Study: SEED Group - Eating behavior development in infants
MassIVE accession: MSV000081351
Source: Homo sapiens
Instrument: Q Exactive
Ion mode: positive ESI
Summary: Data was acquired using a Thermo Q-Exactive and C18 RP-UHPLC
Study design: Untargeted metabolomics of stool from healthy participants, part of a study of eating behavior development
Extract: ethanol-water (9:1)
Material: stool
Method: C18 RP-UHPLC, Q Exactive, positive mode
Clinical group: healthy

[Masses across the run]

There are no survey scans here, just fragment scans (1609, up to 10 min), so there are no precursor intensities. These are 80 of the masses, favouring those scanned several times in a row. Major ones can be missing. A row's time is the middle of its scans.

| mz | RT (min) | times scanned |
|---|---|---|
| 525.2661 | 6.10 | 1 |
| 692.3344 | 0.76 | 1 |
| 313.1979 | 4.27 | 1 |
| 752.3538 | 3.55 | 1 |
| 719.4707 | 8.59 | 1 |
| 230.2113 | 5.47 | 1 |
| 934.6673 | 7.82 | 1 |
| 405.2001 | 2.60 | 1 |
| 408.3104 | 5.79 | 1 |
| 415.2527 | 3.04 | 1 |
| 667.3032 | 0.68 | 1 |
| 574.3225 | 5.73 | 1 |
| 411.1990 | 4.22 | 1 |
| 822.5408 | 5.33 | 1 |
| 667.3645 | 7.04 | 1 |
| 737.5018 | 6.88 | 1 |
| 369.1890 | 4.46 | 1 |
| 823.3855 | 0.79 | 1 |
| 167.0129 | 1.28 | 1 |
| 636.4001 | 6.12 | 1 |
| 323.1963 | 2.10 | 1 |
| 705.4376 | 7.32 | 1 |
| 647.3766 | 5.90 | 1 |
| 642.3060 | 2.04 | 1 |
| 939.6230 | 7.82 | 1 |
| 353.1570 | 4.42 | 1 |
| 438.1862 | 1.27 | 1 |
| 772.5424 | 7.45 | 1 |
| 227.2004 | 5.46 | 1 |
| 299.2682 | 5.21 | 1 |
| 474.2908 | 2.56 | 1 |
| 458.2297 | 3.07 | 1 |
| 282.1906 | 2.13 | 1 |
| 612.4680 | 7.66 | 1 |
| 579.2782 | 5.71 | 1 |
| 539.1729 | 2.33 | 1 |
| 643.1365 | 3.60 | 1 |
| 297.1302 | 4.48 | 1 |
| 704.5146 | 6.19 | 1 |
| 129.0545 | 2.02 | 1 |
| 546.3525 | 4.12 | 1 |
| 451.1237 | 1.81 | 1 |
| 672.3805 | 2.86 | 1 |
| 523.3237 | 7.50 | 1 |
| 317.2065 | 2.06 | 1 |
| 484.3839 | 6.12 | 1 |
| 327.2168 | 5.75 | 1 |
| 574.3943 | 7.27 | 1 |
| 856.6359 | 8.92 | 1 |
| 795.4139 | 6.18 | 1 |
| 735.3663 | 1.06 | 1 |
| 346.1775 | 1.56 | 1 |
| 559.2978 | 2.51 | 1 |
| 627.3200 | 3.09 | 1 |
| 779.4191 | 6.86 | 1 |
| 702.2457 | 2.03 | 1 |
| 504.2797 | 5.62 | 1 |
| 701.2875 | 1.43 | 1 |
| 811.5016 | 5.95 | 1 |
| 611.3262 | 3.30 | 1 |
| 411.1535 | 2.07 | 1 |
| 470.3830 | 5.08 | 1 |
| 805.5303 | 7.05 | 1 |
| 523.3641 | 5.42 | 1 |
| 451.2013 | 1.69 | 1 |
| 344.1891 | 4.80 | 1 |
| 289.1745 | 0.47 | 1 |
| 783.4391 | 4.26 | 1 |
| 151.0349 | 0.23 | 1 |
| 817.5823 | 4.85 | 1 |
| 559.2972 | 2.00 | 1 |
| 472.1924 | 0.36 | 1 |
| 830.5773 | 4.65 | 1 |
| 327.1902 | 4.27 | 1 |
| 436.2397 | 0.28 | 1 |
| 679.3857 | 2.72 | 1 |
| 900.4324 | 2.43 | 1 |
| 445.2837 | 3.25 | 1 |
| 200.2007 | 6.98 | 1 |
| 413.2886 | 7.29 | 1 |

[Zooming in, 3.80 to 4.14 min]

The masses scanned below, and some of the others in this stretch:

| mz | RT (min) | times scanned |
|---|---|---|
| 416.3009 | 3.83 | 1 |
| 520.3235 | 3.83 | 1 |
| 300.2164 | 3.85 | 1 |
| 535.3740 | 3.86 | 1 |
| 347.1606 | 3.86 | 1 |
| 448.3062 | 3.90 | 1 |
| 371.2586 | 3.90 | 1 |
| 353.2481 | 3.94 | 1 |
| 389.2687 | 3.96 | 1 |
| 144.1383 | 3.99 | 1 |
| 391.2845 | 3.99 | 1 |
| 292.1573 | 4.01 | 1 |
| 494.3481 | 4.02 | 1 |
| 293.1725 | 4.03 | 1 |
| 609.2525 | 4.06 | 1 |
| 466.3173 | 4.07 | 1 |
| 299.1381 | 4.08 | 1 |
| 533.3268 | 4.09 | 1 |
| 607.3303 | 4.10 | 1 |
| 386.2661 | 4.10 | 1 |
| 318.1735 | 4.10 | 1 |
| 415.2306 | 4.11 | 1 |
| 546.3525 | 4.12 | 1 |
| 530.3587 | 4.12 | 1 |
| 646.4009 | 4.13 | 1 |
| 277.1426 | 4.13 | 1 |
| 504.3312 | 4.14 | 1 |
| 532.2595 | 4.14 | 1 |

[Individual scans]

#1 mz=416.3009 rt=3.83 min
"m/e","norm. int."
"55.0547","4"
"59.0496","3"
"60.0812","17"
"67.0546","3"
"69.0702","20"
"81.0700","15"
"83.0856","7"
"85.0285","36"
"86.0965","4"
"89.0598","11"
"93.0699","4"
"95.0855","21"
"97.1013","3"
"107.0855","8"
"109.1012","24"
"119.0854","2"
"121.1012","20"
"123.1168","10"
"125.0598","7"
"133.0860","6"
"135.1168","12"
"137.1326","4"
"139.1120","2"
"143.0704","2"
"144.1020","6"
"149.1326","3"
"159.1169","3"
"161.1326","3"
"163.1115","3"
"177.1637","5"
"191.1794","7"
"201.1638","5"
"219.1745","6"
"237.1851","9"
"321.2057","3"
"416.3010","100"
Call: [M+H]+ of CAR 15:1;O2, C22H41NO6 (rule-based lipid annotation).
Annotated peaks: 416.3010: C22H42NO6+ (precursor); 321.2057: C19H29O4+; 237.1851: C15H25O2+; 219.1745: C15H23O+; 201.1638: C15H21+; 191.1794: C14H23+; 177.1637: C13H21+; 163.1115: C11H15O+; 161.1326: C12H17+; 159.1169: C12H15+; 149.1326: C11H17+; 144.1020: C7H14NO2+; 143.0704: C7H11O3+; 139.1120: C9H15O+; 137.1326: C10H17+; 135.1168: C10H15+; 125.0598: C7H9O2+; 123.1168: C9H15+; 121.1012: C9H13+; 119.0854: C9H11+; 109.1012: C8H13+; 107.0855: C8H11+; 97.1013: C7H13+; 95.0855: C7H11+; 93.0699: C7H9+; 86.0965: C5H12N+; 85.0285: C4H5O2+; 83.0856: C6H11+; 81.0700: C6H9+; 69.0702: C5H9+; 67.0546: C5H7+; 60.0812: C3H10N+; 59.0496: C3H7O+; 55.0547: C4H7+

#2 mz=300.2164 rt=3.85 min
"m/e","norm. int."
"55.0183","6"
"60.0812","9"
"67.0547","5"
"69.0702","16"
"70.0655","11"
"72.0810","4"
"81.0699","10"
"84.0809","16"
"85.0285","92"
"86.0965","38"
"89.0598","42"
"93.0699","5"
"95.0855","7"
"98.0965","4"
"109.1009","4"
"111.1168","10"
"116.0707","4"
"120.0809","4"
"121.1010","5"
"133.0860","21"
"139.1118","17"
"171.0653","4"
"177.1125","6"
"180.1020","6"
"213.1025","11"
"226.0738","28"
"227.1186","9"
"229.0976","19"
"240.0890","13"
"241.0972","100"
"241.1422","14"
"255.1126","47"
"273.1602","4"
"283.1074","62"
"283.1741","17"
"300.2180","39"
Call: acylcarnitine; CAR 9:1; C16H29NO4; [M+H]+.
Annotated peaks: 300.2180: C16H30NO4+ (precursor); 139.1118: C9H15O+; 121.1010: C9H13+; 120.0809: C8H10N+; 116.0707: C5H10NO2+; 111.1168: C8H15+; 98.0965: C6H12N+; 95.0855: C7H11+; 93.0699: C7H9+; 86.0965: C5H12N+; 85.0285: C4H5O2+; 84.0809: C5H10N+; 81.0699: C6H9+; 72.0810: C4H10N+; 70.0655: C4H8N+; 69.0702: C5H9+; 67.0547: C5H7+; 60.0812: C3H10N+; 55.0183: C3H3O+

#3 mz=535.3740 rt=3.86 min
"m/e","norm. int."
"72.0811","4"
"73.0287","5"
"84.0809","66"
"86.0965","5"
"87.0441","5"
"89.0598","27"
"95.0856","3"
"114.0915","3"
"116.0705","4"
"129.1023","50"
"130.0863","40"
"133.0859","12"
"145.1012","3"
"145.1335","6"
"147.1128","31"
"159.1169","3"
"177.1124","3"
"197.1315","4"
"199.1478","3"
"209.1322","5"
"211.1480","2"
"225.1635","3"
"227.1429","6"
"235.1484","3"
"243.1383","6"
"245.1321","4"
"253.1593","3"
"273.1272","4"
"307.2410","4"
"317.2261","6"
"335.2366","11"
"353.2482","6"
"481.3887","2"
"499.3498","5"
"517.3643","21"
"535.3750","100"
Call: Level 3: related to the [M+H]+ ion of Lys-bMCA, CC(CCC(=O)NC(CCCCN)C(=O)O)C1CCC2C3C(O)C(O)C4CC(O)CCC4(C)C3CCC12C, with -H2 (-2.0157 Da). Formula C30H50N2O6, [M+H]+. The formula is firmer than the structure.
Annotated peaks: 535.3750: C30H51N2O6+ (precursor); 517.3643: C30H49N2O5+ (H2O lost); 227.1429: C16H19O+; 211.1480: C16H19+; 209.1322: C16H17+; 199.1478: C15H19+; 197.1315: C15H17+; 159.1169: C12H15+; 147.1128: C6H15N2O2+; 145.1012: C11H13+; 130.0863: C6H12NO2+; 129.1023: C6H13N2O+; 95.0856: C7H11+; 84.0809: C5H10N+

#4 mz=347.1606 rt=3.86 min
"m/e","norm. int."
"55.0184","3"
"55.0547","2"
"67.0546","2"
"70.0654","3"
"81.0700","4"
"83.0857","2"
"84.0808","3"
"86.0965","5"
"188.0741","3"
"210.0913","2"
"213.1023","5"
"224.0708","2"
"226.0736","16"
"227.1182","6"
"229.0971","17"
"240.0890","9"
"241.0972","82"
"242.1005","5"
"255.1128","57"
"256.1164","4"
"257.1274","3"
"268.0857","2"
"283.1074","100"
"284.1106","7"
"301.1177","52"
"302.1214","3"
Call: C18H23N2O5+; most likely C18H22N2O5 as [M+H]+. No structure assigned.
Annotated peaks: 301.1177: C16H17N2O4+ (C2H6O lost); 283.1074: C16H15N2O3+; 255.1128: C15H15N2O2+ (C3H8O3 lost); 241.0972: C14H13N2O2+; 229.0971: C13H13N2O2+; 227.1182: C14H15N2O+; 226.0736: C13H10N2O2+•; 213.1023: C13H13N2O+; 86.0965: C5H12N+

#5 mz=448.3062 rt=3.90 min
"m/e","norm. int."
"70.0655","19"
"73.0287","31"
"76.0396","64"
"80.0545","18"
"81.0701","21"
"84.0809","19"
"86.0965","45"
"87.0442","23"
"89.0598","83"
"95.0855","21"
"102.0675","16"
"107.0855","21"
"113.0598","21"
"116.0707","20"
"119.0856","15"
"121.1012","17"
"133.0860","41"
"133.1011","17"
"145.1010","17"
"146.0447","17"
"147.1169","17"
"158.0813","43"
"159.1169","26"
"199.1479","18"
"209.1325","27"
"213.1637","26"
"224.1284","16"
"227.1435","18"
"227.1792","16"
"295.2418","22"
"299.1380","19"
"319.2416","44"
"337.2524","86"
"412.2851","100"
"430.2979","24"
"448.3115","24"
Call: glycocholic acid, CC(CCC(=O)NCC(=O)O)C1CCC2C3C(O)CC4CC(O)CCC4(C)C3CC(O)C12C or a close isomer (C26H43NO6, [M+H-H2O]+).
Annotated peaks: 412.2851: C26H38NO3+ (2 H2O lost); 337.2524: C24H33O+; 319.2416: C24H31+; 295.2418: C22H31+; 227.1792: C17H23+; 227.1435: C16H19O+; 224.1284: C12H18NO3+; 213.1637: C16H21+; 209.1325: C16H17+; 199.1479: C15H19+; 159.1169: C12H15+; 158.0813: C7H12NO3+; 147.1169: C11H15+; 146.0447: C5H8NO4+; 145.1010: C11H13+; 121.1012: C9H13+; 119.0856: C9H11+; 116.0707: C5H10NO2+; 113.0598: C6H9O2+; 107.0855: C8H11+; 95.0855: C7H11+; 87.0442: C4H7O2+; 86.0965: C5H12N+; 84.0809: C5H10N+; 81.0701: C6H9+; 76.0396: C2H6NO2+; 73.0287: C3H5O2+; 70.0655: C4H8N+
Ranked candidates for C26H43NO6 [M+H-H2O]+: glycocholic acid, CC(CCC(=O)NCC(=O)O)C1CCC2C3C(O)CC4CC(O)CCC4(C)C3CC(O)C12C (0.46); CC(CCC(=O)NCC(=O)O)C1CCC2C3(O)CCC4CC(O)CCC4(C)C3CC(O)C12C (0.06); something else (0.48)

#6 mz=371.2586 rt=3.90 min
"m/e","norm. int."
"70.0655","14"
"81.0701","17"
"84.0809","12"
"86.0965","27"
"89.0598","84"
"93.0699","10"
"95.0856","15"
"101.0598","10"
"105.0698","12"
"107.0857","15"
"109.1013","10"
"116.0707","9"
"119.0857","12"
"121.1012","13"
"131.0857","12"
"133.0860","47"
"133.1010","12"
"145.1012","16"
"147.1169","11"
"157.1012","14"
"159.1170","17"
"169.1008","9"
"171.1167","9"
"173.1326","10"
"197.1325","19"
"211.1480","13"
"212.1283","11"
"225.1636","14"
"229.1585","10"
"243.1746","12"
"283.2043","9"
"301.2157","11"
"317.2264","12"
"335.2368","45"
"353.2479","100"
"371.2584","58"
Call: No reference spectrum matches. No confident formula. Precursor loses H2O to 353.2479, 2 H2O to 335.2368, 3 H2O to 317.2264. Fragments with one fitting formula: 173.1326 C13H17+, 171.1167 C13H15+, 169.1008 C13H13+, 159.1170 C12H15+, 157.1012 C12H13+, 147.1169 C11H15+, 145.1012 C11H13+, 131.0857 C10H11+, 121.1012 C9H13+, 119.0857 C9H11+, 116.0707 C5H10NO2+, 109.1013 C8H13+, 107.0857 C8H11+, 105.0698 C8H9+, 101.0598 C5H9O2+, 95.0856 C7H11+, 93.0699 C7H9+, 89.0598 C4H9O2+, 86.0965 C5H12N+, 84.0809 C5H10N+, 81.0701 C6H9+, 70.0655 C4H8N+. Commonly read as 89.0598 (polyethylene glycol unit), 86.0965 (leucine or isoleucine immonium), though other structures fit.

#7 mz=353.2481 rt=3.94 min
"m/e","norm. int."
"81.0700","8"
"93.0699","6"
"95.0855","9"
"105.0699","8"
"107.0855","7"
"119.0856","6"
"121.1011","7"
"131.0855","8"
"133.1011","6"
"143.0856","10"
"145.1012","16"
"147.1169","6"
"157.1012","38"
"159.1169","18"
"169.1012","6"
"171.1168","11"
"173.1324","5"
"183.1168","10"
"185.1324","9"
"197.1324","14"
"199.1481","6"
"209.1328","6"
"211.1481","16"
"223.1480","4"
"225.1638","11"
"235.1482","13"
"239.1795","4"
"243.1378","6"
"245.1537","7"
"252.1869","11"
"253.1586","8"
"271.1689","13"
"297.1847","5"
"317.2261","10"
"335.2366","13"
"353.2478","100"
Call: Ion formula C24H33O2+; adduct and structure open. May be an in-source fragment.
Annotated peaks: 353.2478: C24H33O2+ (precursor); 335.2366: C24H31O+ (H2O lost); 317.2261: C24H29+ (2 H2O lost); 297.1847: C20H25O2+ (C4H8 lost); 271.1689: C18H23O2+ (C6H10 lost); 253.1586: C18H21O+; 252.1869: C19H24+•; 245.1537: C16H21O2+; 243.1378: C16H19O2+; 239.1795: C18H23+; 235.1482: C18H19+; 225.1638: C17H21+; 223.1480: C17H19+; 211.1481: C16H19+; 209.1328: C16H17+; 199.1481: C15H19+; 197.1324: C15H17+; 185.1324: C14H17+; 183.1168: C14H15+; 173.1324: C13H17+; 171.1168: C13H15+; 169.1012: C13H13+; 159.1169: C12H15+; 157.1012: C12H13+; 147.1169: C11H15+; 145.1012: C11H13+; 143.0856: C11H11+; 131.0855: C10H11+; 121.1011: C9H13+; 119.0856: C9H11+; 107.0855: C8H11+; 105.0699: C8H9+; 95.0855: C7H11+; 93.0699: C7H9+; 81.0700: C6H9+

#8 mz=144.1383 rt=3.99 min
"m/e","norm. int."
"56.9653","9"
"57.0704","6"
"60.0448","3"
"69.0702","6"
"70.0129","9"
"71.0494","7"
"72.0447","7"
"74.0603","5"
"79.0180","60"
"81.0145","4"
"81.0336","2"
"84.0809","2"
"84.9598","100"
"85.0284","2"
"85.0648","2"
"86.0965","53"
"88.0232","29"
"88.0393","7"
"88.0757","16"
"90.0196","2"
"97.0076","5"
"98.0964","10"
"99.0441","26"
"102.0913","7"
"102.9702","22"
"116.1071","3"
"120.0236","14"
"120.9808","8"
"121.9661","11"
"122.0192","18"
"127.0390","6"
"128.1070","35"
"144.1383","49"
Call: C8H18NO+; most likely C8H17NO as [M+H]+. No structure assigned.

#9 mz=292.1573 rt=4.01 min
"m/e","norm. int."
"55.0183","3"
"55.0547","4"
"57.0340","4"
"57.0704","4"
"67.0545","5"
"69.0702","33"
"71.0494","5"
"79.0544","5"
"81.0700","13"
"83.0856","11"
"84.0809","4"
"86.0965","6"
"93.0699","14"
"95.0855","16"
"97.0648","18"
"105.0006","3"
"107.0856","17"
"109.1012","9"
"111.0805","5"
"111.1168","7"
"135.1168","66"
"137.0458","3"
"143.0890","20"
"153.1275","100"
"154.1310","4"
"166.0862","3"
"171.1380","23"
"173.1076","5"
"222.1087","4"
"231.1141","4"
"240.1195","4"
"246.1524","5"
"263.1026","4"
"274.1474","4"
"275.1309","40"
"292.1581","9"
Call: Ion formula C13H26NO4S+; adduct and structure open. Class: Carboxylic acids and derivatives.
Annotated peaks: 292.1581: C13H26NO4S+ (precursor); 275.1309: C13H23O4S+ (NH3 lost); 274.1474: C13H24NO3S+ (H2O lost); 246.1524: C12H24NO2S+ (CH2O2 lost); 171.1380: C10H19O2+; 153.1275: C10H17O+; 143.0890: C8H15S+; 135.1168: C10H15+; 111.1168: C8H15+; 111.0805: C7H11O+; 109.1012: C8H13+; 107.0856: C8H11+; 97.0648: C6H9O+; 95.0855: C7H11+; 93.0699: C7H9+; 86.0965: C5H12N+; 84.0809: C5H10N+; 83.0856: C6H11+; 81.0700: C6H9+; 79.0544: C6H7+; 71.0494: C4H7O+; 69.0702: C5H9+; 67.0545: C5H7+

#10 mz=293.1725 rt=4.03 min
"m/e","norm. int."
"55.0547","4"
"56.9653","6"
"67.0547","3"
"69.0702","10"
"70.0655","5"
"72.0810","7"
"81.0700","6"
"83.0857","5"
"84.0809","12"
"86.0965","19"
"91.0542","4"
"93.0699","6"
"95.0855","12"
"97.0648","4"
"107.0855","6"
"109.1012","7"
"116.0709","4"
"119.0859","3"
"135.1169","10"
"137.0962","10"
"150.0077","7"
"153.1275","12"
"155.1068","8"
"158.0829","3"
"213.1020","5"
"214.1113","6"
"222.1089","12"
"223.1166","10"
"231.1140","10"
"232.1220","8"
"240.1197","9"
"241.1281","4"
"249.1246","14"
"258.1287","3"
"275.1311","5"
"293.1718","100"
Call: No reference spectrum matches. No confident formula. Fragments with one fitting formula: 155.1068 C9H15O2+, 153.1275 C10H17O+, 137.0962 C9H13O+, 135.1169 C10H15+, 116.0709 C5H10NO2+, 109.1012 C8H13+, 107.0855 C8H11+, 97.0648 C6H9O+, 95.0855 C7H11+, 93.0699 C7H9+, 91.0542 C7H7+, 86.0965 C5H12N+, 84.0809 C5H10N+, 83.0857 C6H11+, 81.0700 C6H9+, 72.0810 C4H10N+, 70.0655 C4H8N+, 69.0702 C5H9+, 67.0547 C5H7+, 55.0547 C4H7+. Commonly read as 91.0542 (benzyl or tropylium), 86.0965 (leucine or isoleucine immonium), 84.0809 (lysine or pipecolate immonium), though other structures fit.

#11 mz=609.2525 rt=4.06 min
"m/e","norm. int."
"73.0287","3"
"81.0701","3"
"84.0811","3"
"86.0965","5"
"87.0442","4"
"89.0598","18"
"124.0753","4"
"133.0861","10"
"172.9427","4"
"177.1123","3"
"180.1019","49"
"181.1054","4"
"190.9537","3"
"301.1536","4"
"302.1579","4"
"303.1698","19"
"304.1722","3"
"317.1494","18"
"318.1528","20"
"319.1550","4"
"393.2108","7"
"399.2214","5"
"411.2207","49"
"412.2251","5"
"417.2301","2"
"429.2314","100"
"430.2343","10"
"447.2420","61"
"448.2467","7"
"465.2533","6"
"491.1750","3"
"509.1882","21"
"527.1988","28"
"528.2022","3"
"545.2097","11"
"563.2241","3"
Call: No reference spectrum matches. No confident formula. Fragments with one fitting formula: 89.0598 C4H9O2+. Commonly read as 89.0598 (polyethylene glycol unit), though other structures fit.

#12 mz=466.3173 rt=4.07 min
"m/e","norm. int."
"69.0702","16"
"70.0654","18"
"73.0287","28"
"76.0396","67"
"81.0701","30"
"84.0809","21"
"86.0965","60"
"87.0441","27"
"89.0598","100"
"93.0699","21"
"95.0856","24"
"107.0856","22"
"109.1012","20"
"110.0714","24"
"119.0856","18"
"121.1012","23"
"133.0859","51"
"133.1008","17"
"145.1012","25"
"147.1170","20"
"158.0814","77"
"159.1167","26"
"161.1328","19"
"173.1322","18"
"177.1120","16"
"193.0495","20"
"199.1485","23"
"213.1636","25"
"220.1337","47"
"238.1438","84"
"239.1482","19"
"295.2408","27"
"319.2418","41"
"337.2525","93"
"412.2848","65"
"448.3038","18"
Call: Likely glycocholic acid, CC(CCC(=O)NCC(=O)O)C1CCC2C3C(O)CC4CC(O)CCC4(C)C3CC(O)C12C or a close isomer (C26H43NO6, [M+H]+).
Annotated peaks: 448.3038: C26H42NO5+ (H2O lost); 412.2848: C26H38NO3+ (3 H2O lost); 337.2525: C24H33O+; 319.2418: C24H31+; 238.1438: C13H20NO3+; 220.1337: C13H18NO2+; 213.1636: C16H21+; 199.1485: C15H19+; 193.0495: C10H9O4+; 173.1322: C13H17+; 161.1328: C12H17+; 159.1167: C12H15+; 158.0814: C7H12NO3+; 147.1170: C11H15+; 145.1012: C11H13+; 121.1012: C9H13+; 119.0856: C9H11+; 109.1012: C8H13+; 107.0856: C8H11+; 95.0856: C7H11+; 93.0699: C7H9+; 87.0441: C4H7O2+; 86.0965: C5H12N+; 84.0809: C5H10N+; 81.0701: C6H9+; 76.0396: C2H6NO2+; 73.0287: C3H5O2+; 70.0654: C4H8N+; 69.0702: C5H9+
Ranked candidates for C26H43NO6 [M+H]+: glycocholic acid, CC(CCC(=O)NCC(=O)O)C1CCC2C3C(O)CC4CC(O)CCC4(C)C3CC(O)C12C (0.17); CC(CCC(=O)NCC(=O)O)C1CCC2C3(O)CCC4CC(O)CCC4(C)C3CC(O)C12C (0.10); CC(CCC(=O)NCC(=O)O)C1CCC2C3CC(O)C4(O)CC(O)CCC4(C)C3CCC12C (0.03); something else (0.70)

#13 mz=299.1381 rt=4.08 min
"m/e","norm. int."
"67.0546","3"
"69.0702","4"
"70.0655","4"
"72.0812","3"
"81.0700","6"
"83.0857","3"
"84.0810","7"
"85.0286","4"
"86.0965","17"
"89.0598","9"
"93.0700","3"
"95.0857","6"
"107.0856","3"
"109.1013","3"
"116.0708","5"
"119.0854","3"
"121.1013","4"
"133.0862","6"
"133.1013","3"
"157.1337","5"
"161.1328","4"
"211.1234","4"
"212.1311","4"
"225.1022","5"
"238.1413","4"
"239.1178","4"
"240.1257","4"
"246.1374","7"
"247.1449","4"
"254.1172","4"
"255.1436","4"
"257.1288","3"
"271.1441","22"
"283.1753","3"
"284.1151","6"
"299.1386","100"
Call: C17H19N2O3+; most likely C17H18N2O3 as [M+H]+. No structure assigned. A better scan would help confirm this.
Annotated peaks: 299.1386: C17H19N2O3+ (precursor); 284.1151: C16H16N2O3+•; 271.1441: C16H19N2O2+ (CO lost); 257.1288: C15H17N2O2+ (C2H2O lost); 254.1172: C16H16NO2+ (CH3NO lost); 246.1374: C14H18N2O2+•; 240.1257: C15H16N2O+•; 239.1178: C15H15N2O+ (C2H4O2 lost); 225.1022: C14H13N2O+ (C3H6O2 lost); 212.1311: C14H16N2+•; 211.1234: C14H15N2+ (C3H4O3 lost); 121.1013: C9H13+; 119.0854: C9H11+; 116.0708: C5H10NO2+; 109.1013: C8H13+; 107.0856: C8H11+; 95.0857: C7H11+; 93.0700: C7H9+; 86.0965: C5H12N+; 85.0286: C4H5O2+; 84.0810: C5H10N+; 83.0857: C6H11+; 81.0700: C6H9+; 72.0812: C4H10N+; 70.0655: C4H8N+; 69.0702: C5H9+; 67.0546: C5H7+

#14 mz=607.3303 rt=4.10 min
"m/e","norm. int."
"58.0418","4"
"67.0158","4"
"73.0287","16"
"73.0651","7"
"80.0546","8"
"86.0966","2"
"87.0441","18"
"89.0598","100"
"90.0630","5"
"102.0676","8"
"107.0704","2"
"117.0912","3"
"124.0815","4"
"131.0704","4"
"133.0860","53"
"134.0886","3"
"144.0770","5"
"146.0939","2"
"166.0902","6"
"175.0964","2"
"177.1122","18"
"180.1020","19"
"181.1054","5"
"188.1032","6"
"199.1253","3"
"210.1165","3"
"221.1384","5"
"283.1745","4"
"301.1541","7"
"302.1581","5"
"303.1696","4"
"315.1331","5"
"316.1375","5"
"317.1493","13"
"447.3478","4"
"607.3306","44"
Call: Ion formula probably C29H51O13+. A better scan would help confirm this.
Annotated peaks: 607.3306: C29H51O13+ (precursor); 283.1745: C12H27O7+; 221.1384: C10H21O5+; 177.1122: C8H17O4+; 131.0704: C6H11O3+; 89.0598: C4H9O2+; 87.0441: C4H7O2+; 73.0651: C4H9O+; 73.0287: C3H5O2+
Ranked candidates for C29H50O13 [M+H]+: O=Cc1ccc(OCCOCCOCCOCCOCCOCCOCCOCCOCCOCCOCCO)cc1 (0.15); something else (0.85)

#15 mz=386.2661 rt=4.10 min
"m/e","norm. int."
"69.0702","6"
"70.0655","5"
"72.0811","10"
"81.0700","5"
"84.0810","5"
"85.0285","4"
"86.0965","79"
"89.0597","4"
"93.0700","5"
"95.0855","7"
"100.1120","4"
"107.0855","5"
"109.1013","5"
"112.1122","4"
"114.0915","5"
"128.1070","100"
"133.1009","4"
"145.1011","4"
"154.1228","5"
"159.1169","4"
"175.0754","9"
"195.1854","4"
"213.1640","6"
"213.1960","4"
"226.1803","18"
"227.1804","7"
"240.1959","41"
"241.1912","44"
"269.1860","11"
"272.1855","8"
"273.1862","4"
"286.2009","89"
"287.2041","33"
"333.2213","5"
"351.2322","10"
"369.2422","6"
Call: Ion formula probably C19H36N3O5+. A better scan would help confirm this.
Annotated peaks: 286.2009: C15H28NO4+; 272.1855: C14H26NO4+; 269.1860: C14H25N2O3+; 241.1912: C13H25N2O2+; 240.1959: C14H26NO2+; 227.1804: C17H23+; 226.1803: C13H24NO2+; 213.1960: C12H25N2O+; 213.1640: C16H21+; 175.0754: C11H11O2+; 154.1228: C9H16NO+; 145.1011: C11H13+; 128.1070: C7H14NO+; 114.0915: C6H12NO+; 109.1013: C8H13+; 107.0855: C8H11+; 95.0855: C7H11+; 93.0700: C7H9+; 86.0965: C5H12N+; 84.0810: C5H10N+; 81.0700: C6H9+; 72.0811: C4H10N+; 70.0655: C4H8N+; 69.0702: C5H9+

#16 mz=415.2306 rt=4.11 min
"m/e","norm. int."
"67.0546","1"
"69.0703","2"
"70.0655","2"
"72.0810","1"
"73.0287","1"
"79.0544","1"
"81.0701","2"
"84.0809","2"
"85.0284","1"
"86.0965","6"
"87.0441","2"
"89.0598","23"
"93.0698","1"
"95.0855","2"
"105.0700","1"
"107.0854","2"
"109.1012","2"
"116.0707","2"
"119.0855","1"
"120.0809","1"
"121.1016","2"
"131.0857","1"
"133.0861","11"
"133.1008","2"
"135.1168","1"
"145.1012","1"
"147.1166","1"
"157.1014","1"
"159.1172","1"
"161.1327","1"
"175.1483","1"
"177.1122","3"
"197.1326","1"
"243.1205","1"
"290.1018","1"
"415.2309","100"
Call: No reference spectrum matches. No confident formula. Fragments with one fitting formula: 159.1172 C12H15+, 145.1012 C11H13+, 121.1016 C9H13+, 119.0855 C9H11+, 116.0707 C5H10NO2+, 109.1012 C8H13+, 107.0854 C8H11+, 105.0700 C8H9+, 95.0855 C7H11+, 93.0698 C7H9+, 89.0598 C4H9O2+, 87.0441 C4H7O2+, 86.0965 C5H12N+, 84.0809 C5H10N+, 81.0701 C6H9+, 79.0544 C6H7+, 72.0810 C4H10N+, 70.0655 C4H8N+, 69.0703 C5H9+. Commonly read as 89.0598 (polyethylene glycol unit), 86.0965 (leucine or isoleucine immonium), though other structures fit.

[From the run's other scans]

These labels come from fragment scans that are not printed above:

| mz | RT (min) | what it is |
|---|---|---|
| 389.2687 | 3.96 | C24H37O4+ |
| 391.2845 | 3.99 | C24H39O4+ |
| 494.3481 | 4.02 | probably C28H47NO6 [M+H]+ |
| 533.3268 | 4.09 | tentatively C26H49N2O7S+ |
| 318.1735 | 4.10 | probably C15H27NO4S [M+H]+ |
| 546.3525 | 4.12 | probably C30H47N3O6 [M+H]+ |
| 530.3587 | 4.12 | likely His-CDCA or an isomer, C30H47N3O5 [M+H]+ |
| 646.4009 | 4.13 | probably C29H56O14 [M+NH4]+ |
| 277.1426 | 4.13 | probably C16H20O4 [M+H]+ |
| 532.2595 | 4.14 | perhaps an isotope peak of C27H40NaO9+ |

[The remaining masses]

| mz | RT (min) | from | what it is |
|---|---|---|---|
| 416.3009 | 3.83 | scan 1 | CAR 15:1;O2, C22H41NO6 [M+H]+ |
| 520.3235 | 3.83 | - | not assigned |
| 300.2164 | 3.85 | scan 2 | CAR 9:1, C16H29NO4 [M+H]+ |
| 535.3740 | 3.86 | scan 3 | probably C30H50N2O6 [M+H]+ |
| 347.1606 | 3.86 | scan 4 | probably C18H22N2O5 [M+H]+ |
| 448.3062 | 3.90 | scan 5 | glycocholic acid or an isomer, C26H43NO6 [M+H-H2O]+ |
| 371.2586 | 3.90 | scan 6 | not assigned |
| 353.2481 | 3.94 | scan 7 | C24H33O2+ |
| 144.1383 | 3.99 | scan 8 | probably C8H17NO [M+H]+ |
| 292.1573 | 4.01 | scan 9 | C13H26NO4S+ |
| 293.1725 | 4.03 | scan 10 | not assigned |
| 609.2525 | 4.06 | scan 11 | not assigned |
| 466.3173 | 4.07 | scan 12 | likely glycocholic acid or an isomer, C26H43NO6 [M+H]+ |
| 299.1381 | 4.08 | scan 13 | probably C17H18N2O3 [M+H]+ |
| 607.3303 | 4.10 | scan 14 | tentatively C29H51O13+ |
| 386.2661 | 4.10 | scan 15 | tentatively C19H36N3O5+ |
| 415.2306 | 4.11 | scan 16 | not assigned |
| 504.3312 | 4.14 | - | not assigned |